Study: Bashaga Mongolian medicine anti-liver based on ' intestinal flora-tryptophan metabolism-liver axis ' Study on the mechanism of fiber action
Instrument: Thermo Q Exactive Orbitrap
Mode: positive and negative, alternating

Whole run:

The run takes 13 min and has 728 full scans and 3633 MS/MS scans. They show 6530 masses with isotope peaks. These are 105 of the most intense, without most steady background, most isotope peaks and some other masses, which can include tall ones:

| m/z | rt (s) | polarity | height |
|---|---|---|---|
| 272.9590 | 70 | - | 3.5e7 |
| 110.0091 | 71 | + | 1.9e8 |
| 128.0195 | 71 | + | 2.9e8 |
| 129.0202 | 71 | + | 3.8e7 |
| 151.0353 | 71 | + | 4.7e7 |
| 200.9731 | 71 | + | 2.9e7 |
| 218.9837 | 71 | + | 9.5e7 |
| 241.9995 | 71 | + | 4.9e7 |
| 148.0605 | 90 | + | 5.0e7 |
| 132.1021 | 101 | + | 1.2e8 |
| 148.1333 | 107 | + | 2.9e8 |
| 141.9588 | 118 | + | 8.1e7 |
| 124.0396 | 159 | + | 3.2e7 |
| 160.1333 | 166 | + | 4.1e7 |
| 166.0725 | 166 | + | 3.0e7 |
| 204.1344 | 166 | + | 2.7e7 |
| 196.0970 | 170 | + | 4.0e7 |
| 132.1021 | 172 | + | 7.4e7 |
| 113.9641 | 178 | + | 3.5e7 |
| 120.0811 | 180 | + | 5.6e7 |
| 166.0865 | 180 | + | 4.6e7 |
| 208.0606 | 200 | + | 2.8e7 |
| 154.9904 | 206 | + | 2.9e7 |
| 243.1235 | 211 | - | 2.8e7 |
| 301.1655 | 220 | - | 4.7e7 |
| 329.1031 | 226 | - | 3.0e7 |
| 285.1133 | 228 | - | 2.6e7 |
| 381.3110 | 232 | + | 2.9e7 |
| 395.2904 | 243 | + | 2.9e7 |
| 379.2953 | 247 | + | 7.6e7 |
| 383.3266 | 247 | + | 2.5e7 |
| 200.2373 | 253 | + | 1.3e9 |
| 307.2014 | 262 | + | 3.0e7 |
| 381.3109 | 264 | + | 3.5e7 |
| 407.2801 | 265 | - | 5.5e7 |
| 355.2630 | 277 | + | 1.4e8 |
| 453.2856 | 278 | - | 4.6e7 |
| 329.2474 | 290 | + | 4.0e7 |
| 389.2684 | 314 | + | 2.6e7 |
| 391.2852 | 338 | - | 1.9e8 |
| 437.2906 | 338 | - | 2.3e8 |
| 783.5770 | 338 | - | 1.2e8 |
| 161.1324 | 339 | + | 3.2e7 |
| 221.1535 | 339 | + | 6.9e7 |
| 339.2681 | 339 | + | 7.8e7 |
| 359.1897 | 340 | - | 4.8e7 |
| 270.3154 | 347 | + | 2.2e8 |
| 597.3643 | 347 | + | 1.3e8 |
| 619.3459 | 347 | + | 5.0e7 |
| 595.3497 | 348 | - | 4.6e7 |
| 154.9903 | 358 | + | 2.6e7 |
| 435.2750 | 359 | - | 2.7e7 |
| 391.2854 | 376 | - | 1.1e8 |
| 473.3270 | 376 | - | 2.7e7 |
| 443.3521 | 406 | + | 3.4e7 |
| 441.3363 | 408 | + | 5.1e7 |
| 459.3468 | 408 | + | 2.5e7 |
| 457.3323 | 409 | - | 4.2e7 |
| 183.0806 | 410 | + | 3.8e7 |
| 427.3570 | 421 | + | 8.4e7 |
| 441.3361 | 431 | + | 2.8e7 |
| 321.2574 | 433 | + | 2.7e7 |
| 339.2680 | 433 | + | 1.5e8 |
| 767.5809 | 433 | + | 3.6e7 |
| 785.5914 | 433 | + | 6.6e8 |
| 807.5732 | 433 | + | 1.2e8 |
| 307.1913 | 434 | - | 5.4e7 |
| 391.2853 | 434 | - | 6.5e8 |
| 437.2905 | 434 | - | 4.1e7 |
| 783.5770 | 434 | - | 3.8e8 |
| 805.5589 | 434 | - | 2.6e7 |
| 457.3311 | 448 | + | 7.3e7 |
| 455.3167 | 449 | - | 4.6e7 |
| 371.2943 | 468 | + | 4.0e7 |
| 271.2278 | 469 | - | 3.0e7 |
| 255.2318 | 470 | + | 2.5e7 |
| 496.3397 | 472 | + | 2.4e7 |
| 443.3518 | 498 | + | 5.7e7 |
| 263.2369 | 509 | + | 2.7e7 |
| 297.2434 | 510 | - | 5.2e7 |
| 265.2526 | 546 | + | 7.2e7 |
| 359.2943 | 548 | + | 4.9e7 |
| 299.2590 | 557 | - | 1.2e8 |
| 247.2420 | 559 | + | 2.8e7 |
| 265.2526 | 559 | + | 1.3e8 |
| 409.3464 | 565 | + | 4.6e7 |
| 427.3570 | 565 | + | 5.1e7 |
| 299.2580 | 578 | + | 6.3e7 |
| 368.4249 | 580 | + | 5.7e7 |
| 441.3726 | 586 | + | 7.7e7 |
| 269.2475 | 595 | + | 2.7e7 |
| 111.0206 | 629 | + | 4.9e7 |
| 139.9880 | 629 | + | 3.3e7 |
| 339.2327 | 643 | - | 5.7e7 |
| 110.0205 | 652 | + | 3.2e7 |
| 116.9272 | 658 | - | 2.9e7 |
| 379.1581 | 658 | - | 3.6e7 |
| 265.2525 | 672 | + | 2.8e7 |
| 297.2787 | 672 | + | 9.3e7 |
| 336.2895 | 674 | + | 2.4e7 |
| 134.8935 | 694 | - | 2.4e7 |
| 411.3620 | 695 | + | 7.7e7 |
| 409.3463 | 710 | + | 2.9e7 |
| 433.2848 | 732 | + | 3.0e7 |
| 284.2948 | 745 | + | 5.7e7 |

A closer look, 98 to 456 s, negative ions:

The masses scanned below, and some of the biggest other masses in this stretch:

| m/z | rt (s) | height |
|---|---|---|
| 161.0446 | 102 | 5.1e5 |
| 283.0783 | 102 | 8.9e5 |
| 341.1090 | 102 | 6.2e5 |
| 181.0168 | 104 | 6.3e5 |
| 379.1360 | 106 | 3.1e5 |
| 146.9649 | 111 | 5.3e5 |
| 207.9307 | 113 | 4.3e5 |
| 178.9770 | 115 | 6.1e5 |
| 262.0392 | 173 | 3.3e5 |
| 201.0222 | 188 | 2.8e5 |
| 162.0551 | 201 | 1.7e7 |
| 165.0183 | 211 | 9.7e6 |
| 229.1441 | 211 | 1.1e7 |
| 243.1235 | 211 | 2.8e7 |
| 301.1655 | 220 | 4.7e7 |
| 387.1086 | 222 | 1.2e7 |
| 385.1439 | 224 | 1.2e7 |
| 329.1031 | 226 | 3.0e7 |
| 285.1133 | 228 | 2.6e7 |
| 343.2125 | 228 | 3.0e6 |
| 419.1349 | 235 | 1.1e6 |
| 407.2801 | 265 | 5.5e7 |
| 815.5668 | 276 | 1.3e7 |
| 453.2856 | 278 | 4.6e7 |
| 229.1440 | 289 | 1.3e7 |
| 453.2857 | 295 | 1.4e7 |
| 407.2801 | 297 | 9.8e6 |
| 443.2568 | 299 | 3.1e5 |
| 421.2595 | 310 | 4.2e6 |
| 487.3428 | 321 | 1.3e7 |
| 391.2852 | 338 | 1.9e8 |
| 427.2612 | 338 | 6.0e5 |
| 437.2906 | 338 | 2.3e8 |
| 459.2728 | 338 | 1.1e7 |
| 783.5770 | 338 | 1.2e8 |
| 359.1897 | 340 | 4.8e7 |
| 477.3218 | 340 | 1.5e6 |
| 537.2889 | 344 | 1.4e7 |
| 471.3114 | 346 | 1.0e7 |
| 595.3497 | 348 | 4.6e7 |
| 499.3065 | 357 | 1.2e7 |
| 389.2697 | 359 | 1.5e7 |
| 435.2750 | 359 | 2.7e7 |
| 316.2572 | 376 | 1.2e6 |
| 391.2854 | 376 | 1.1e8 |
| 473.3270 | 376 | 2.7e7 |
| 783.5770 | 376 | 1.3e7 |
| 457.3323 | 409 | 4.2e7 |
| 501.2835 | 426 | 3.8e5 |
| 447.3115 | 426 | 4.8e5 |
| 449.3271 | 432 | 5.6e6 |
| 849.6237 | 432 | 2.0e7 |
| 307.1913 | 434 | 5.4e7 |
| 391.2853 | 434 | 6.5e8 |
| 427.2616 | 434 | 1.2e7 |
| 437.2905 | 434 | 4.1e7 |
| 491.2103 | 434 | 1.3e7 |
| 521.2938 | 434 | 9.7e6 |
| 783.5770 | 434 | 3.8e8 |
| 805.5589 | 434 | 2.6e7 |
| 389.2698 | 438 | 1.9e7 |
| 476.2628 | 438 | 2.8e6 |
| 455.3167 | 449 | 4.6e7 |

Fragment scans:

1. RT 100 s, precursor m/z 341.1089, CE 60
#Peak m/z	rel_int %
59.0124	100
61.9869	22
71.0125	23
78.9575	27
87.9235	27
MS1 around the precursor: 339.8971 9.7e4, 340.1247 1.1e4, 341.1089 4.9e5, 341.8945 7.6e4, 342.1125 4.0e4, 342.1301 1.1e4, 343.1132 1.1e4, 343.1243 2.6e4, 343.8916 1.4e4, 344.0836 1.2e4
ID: The ion is C12H21O11-.

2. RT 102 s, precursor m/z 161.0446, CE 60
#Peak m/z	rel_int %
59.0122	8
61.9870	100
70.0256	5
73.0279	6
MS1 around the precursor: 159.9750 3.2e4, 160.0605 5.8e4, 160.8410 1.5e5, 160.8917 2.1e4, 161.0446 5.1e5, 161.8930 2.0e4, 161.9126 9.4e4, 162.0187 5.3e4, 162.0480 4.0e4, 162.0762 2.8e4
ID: Likely inorganic or metal-containing ion. A better scan would help confirm this. Estimated probability 0.78.

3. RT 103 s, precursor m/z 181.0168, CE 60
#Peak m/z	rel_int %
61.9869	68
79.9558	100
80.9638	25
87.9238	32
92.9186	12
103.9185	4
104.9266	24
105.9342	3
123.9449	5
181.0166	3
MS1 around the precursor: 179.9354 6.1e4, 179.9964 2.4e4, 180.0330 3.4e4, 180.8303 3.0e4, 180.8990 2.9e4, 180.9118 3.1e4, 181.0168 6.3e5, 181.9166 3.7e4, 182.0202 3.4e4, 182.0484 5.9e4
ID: Likely inorganic or metal-containing ion. Estimated probability 0.80.

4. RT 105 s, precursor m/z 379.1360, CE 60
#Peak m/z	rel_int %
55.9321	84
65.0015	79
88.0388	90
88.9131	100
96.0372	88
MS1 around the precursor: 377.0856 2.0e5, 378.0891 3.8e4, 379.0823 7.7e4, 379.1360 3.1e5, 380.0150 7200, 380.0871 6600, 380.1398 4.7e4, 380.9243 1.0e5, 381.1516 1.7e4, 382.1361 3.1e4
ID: Ion formula probably C14H23N2O10-. Much of the strong signal is not assigned to this ion.

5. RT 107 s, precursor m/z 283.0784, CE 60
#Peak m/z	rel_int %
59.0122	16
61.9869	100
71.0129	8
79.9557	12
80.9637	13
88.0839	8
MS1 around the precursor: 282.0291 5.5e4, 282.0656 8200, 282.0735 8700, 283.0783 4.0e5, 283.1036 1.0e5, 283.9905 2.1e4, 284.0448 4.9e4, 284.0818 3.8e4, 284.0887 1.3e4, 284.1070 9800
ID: Likely inorganic or metal-containing ion. Estimated probability 0.80.

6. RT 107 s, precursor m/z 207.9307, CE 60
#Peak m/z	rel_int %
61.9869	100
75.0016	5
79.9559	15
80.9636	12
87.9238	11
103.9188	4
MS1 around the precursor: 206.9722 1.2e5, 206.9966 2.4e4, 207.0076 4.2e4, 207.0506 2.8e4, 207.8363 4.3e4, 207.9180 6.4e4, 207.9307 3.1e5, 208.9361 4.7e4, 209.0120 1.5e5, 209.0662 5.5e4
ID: Likely inorganic or metal-containing ion. Estimated probability 0.80.

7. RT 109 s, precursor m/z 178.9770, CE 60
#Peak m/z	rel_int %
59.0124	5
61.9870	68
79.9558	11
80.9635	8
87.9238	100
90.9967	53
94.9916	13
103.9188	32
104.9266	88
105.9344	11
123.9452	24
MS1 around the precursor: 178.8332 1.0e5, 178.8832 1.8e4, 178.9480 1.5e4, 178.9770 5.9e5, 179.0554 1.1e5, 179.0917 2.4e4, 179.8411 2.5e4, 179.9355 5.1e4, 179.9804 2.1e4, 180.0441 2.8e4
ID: Likely inorganic or metal-containing ion. Estimated probability 0.80.

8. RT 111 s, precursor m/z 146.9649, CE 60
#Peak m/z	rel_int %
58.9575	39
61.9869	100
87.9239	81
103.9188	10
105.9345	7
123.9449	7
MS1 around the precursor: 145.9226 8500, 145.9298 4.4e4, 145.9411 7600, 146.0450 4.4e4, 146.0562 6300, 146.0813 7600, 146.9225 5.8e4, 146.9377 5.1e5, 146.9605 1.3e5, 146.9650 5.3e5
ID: Likely inorganic or metal-containing ion. Estimated probability 0.80. The spectrum may be mixed.

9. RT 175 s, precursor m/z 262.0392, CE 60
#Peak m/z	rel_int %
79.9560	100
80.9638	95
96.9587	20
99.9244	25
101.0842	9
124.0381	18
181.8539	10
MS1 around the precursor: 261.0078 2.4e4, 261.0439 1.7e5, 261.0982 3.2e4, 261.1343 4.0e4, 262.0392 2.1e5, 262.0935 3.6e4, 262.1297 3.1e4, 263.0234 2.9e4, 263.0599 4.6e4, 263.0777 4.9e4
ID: Likely inorganic or metal-containing ion. Estimated probability 0.80.

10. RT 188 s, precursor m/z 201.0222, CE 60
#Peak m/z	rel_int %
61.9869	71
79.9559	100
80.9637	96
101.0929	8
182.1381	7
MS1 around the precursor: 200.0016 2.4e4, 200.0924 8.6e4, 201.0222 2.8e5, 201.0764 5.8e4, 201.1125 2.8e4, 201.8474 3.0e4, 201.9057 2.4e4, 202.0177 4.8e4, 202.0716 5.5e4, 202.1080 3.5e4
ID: Likely inorganic or metal-containing ion. Estimated probability 0.65.

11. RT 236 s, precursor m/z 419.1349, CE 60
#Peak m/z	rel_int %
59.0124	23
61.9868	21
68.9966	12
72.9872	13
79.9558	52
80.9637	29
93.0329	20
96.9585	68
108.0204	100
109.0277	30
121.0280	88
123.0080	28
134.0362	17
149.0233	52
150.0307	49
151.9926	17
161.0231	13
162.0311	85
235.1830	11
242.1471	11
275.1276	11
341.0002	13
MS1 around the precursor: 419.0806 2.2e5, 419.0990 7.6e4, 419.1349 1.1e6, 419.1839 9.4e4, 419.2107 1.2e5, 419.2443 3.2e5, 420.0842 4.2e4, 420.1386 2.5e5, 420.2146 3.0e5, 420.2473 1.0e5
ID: By mass alone: 134.0362 C6H4N3O-, 108.0204 C4H2N3O-. No formula scored well. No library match.

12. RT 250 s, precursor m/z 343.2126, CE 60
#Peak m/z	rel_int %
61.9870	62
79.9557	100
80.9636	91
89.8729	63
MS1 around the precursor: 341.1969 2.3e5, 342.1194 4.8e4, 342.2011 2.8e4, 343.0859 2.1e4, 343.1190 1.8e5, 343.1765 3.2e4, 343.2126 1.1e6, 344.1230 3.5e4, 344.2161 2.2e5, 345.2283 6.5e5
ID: Ion formula probably C18H31O6-. A better scan would help confirm this. Much of the strong signal is not assigned to this ion.

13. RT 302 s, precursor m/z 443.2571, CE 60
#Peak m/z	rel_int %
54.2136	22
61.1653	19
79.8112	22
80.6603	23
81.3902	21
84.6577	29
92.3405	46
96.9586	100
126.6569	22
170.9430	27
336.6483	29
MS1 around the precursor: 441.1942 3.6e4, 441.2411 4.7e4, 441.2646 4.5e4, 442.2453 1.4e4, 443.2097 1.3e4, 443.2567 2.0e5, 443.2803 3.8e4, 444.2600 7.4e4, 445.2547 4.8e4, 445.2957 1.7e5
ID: Ion formula probably C24H40ClO5-. This ion alone may not settle the call. Much of the strong signal is not assigned to this ion.

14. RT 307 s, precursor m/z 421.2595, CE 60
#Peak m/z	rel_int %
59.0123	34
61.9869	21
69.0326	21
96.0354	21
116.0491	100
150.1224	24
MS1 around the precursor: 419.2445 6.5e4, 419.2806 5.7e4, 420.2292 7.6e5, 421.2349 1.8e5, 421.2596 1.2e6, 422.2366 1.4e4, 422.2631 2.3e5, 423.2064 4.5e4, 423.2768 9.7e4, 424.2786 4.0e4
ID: Ion formula probably C24H37O6-. A better scan would help confirm this. Much of the strong signal is not assigned to this ion.

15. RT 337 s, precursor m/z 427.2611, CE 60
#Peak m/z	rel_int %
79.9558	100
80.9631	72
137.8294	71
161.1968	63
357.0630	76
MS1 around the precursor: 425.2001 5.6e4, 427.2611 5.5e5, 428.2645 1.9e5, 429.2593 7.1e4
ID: Ion formula probably C24H40ClO4-. This ion alone may not settle the call. Much of the strong signal is not assigned to this ion.

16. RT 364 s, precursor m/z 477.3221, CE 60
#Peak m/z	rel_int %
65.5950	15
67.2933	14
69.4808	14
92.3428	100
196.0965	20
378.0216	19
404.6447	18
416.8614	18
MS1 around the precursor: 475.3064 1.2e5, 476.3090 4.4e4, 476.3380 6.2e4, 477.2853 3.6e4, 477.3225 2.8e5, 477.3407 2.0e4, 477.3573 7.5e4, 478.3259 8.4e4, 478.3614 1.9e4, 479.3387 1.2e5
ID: Ion formula probably C28H45O6-. Much of the strong signal is not assigned to this ion.

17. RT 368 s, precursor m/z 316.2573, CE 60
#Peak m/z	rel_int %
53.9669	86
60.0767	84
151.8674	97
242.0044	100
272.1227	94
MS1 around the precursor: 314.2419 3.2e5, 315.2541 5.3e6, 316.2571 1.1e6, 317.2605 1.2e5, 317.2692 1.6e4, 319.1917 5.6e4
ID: The ion is C18H35O4-. The selected precursor is its M+1 isotope peak.

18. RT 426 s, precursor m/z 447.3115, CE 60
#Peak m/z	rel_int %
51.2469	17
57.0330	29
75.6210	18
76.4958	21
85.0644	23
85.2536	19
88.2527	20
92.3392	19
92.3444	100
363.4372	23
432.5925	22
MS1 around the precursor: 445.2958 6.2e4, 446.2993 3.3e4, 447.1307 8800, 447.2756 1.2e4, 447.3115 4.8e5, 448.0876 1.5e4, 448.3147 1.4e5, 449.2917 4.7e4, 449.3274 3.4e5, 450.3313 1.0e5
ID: Ion formula probably C27H43O5-. Much of the strong signal is not assigned to this ion.

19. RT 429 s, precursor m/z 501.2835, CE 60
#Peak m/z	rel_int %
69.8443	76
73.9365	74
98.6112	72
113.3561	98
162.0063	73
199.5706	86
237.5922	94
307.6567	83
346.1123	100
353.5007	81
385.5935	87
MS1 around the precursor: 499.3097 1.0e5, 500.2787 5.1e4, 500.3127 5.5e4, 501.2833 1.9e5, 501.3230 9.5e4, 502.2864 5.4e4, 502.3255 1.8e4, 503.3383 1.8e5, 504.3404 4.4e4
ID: Ion formula probably C22H46O10P-. This ion alone may not settle the call. Much of the strong signal is not assigned to this ion.

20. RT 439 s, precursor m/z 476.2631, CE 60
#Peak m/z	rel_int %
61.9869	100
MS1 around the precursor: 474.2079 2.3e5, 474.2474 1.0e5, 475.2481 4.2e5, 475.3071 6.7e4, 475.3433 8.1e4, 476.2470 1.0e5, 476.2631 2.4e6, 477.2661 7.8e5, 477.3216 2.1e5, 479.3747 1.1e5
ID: Ion formula probably C24H39NNaO7-. This ion alone may not settle the call.

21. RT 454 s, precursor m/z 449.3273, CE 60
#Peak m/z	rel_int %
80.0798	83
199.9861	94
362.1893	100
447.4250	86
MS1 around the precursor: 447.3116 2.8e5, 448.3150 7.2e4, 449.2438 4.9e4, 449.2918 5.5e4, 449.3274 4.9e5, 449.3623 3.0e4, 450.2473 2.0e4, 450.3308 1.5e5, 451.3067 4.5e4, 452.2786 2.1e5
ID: Ion formula probably C27H45O5-. A better scan would help confirm this. Much of the strong signal is not assigned to this ion.

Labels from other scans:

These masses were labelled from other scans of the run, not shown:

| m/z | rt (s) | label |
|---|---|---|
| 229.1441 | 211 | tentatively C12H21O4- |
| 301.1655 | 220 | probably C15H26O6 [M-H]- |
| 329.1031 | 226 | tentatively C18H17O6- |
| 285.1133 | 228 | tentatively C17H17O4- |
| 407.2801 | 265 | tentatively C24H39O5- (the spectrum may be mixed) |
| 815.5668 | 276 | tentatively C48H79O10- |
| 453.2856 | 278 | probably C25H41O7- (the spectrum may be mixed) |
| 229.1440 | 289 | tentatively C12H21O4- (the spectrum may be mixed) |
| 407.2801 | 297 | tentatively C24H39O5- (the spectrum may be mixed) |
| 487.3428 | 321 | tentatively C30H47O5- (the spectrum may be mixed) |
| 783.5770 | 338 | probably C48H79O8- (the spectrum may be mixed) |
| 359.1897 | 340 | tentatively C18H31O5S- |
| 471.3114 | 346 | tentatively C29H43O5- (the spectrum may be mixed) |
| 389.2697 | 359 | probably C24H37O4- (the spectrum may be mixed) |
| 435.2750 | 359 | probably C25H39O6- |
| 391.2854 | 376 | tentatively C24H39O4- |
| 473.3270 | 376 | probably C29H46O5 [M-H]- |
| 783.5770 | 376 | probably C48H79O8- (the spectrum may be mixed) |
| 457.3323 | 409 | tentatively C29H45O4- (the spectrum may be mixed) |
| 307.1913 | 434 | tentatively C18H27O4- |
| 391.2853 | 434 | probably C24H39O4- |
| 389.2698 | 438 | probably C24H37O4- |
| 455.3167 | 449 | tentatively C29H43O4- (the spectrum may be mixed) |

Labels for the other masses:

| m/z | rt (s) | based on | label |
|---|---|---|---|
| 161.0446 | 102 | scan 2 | probably an inorganic or metal-containing ion |
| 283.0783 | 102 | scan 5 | probably an inorganic or metal-containing ion |
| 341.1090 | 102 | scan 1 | probably C12H21O11- |
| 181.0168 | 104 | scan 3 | probably an inorganic or metal-containing ion |
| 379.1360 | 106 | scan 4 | tentatively C14H23N2O10- (the spectrum may be mixed) |
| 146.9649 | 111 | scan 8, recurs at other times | probably an inorganic or metal-containing ion (perhaps background, or a peak's tail) |
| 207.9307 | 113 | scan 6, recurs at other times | probably an inorganic or metal-containing ion (perhaps background, or a peak's tail) |
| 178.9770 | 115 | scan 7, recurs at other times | probably an inorganic or metal-containing ion (perhaps background, or a peak's tail) |
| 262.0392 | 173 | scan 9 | probably an inorganic or metal-containing ion |
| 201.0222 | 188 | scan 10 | probably an inorganic or metal-containing ion |
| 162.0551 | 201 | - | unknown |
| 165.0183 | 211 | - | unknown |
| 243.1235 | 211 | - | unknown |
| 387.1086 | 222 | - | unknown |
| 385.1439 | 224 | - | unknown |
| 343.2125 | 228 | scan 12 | tentatively C18H31O6- (the spectrum may be mixed) |
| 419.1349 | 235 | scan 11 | unknown |
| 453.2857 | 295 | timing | probably [M+HCOO]- of the molecule that gives 407.2801 (tentatively C24H40O5) |
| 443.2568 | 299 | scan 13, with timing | probably [M+Cl]- of the molecule that gives 407.2801 (tentatively C24H40O5) |
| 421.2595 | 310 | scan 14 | tentatively C24H37O6- (the spectrum may be mixed) |
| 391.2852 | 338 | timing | probably [M-H]- of the molecule that gives 427.2612 (tentatively C24H40O4) |
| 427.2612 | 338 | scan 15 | tentatively C24H40ClO4- (the spectrum may be mixed), which with 391.2852, 437.2906 and 459.2728 fits [M+Cl]- of C24H40O4 |
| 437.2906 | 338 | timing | probably [M+HCOO]- of the molecule that gives 427.2612 (tentatively C24H40O4) |
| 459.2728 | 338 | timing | probably [M-H+HCOONa]- of the molecule that gives 427.2612 (tentatively C24H40O4) |
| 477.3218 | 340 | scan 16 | tentatively C28H45O6- (the spectrum may be mixed) |
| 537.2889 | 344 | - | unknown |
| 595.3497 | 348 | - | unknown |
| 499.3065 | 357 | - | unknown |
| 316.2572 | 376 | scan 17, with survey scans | probably an isotope peak of 315.2541 |
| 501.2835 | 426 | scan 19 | tentatively C22H46O10P- (the spectrum may be mixed) |
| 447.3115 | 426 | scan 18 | tentatively C27H43O5- (the spectrum may be mixed) |
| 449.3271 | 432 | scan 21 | tentatively C27H45O5- (the spectrum may be mixed) |
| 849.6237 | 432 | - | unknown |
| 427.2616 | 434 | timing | probably [M+Cl]- of the molecule that gives 391.2853 (C24H40O4) |
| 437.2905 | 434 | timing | probably [M+HCOO]- of the molecule that gives 391.2853 (C24H40O4) |
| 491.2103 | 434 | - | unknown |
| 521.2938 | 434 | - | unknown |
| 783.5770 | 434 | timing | probably [2M-H]- of the molecule that gives 391.2853 (C24H40O4) |
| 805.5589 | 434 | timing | probably [2M+Na-2H]- of the molecule that gives 391.2853 (C24H40O4) |
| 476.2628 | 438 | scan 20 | tentatively C24H39NNaO7- |

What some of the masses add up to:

- At 297 s, 3 masses probably come from one molecule, C24H40O5: 407.2801 [M-H]-, 453.2857 [M+HCOO]- and 443.2568 [M+Cl]-.
- At 338 s, 4 masses probably come from one molecule, C24H40O4: 427.2612 [M+Cl]-, 391.2852 [M-H]-, 437.2906 [M+HCOO]- and 459.2728 [M-H+HCOONa]-.
- At 434 s, 5 masses probably come from one molecule, C24H40O4: 391.2853 [M-H]-, 437.2905 [M+HCOO]-, 427.2616 [M+Cl]-, 783.5770 [2M-H]- and 805.5589 [2M+Na-2H]-.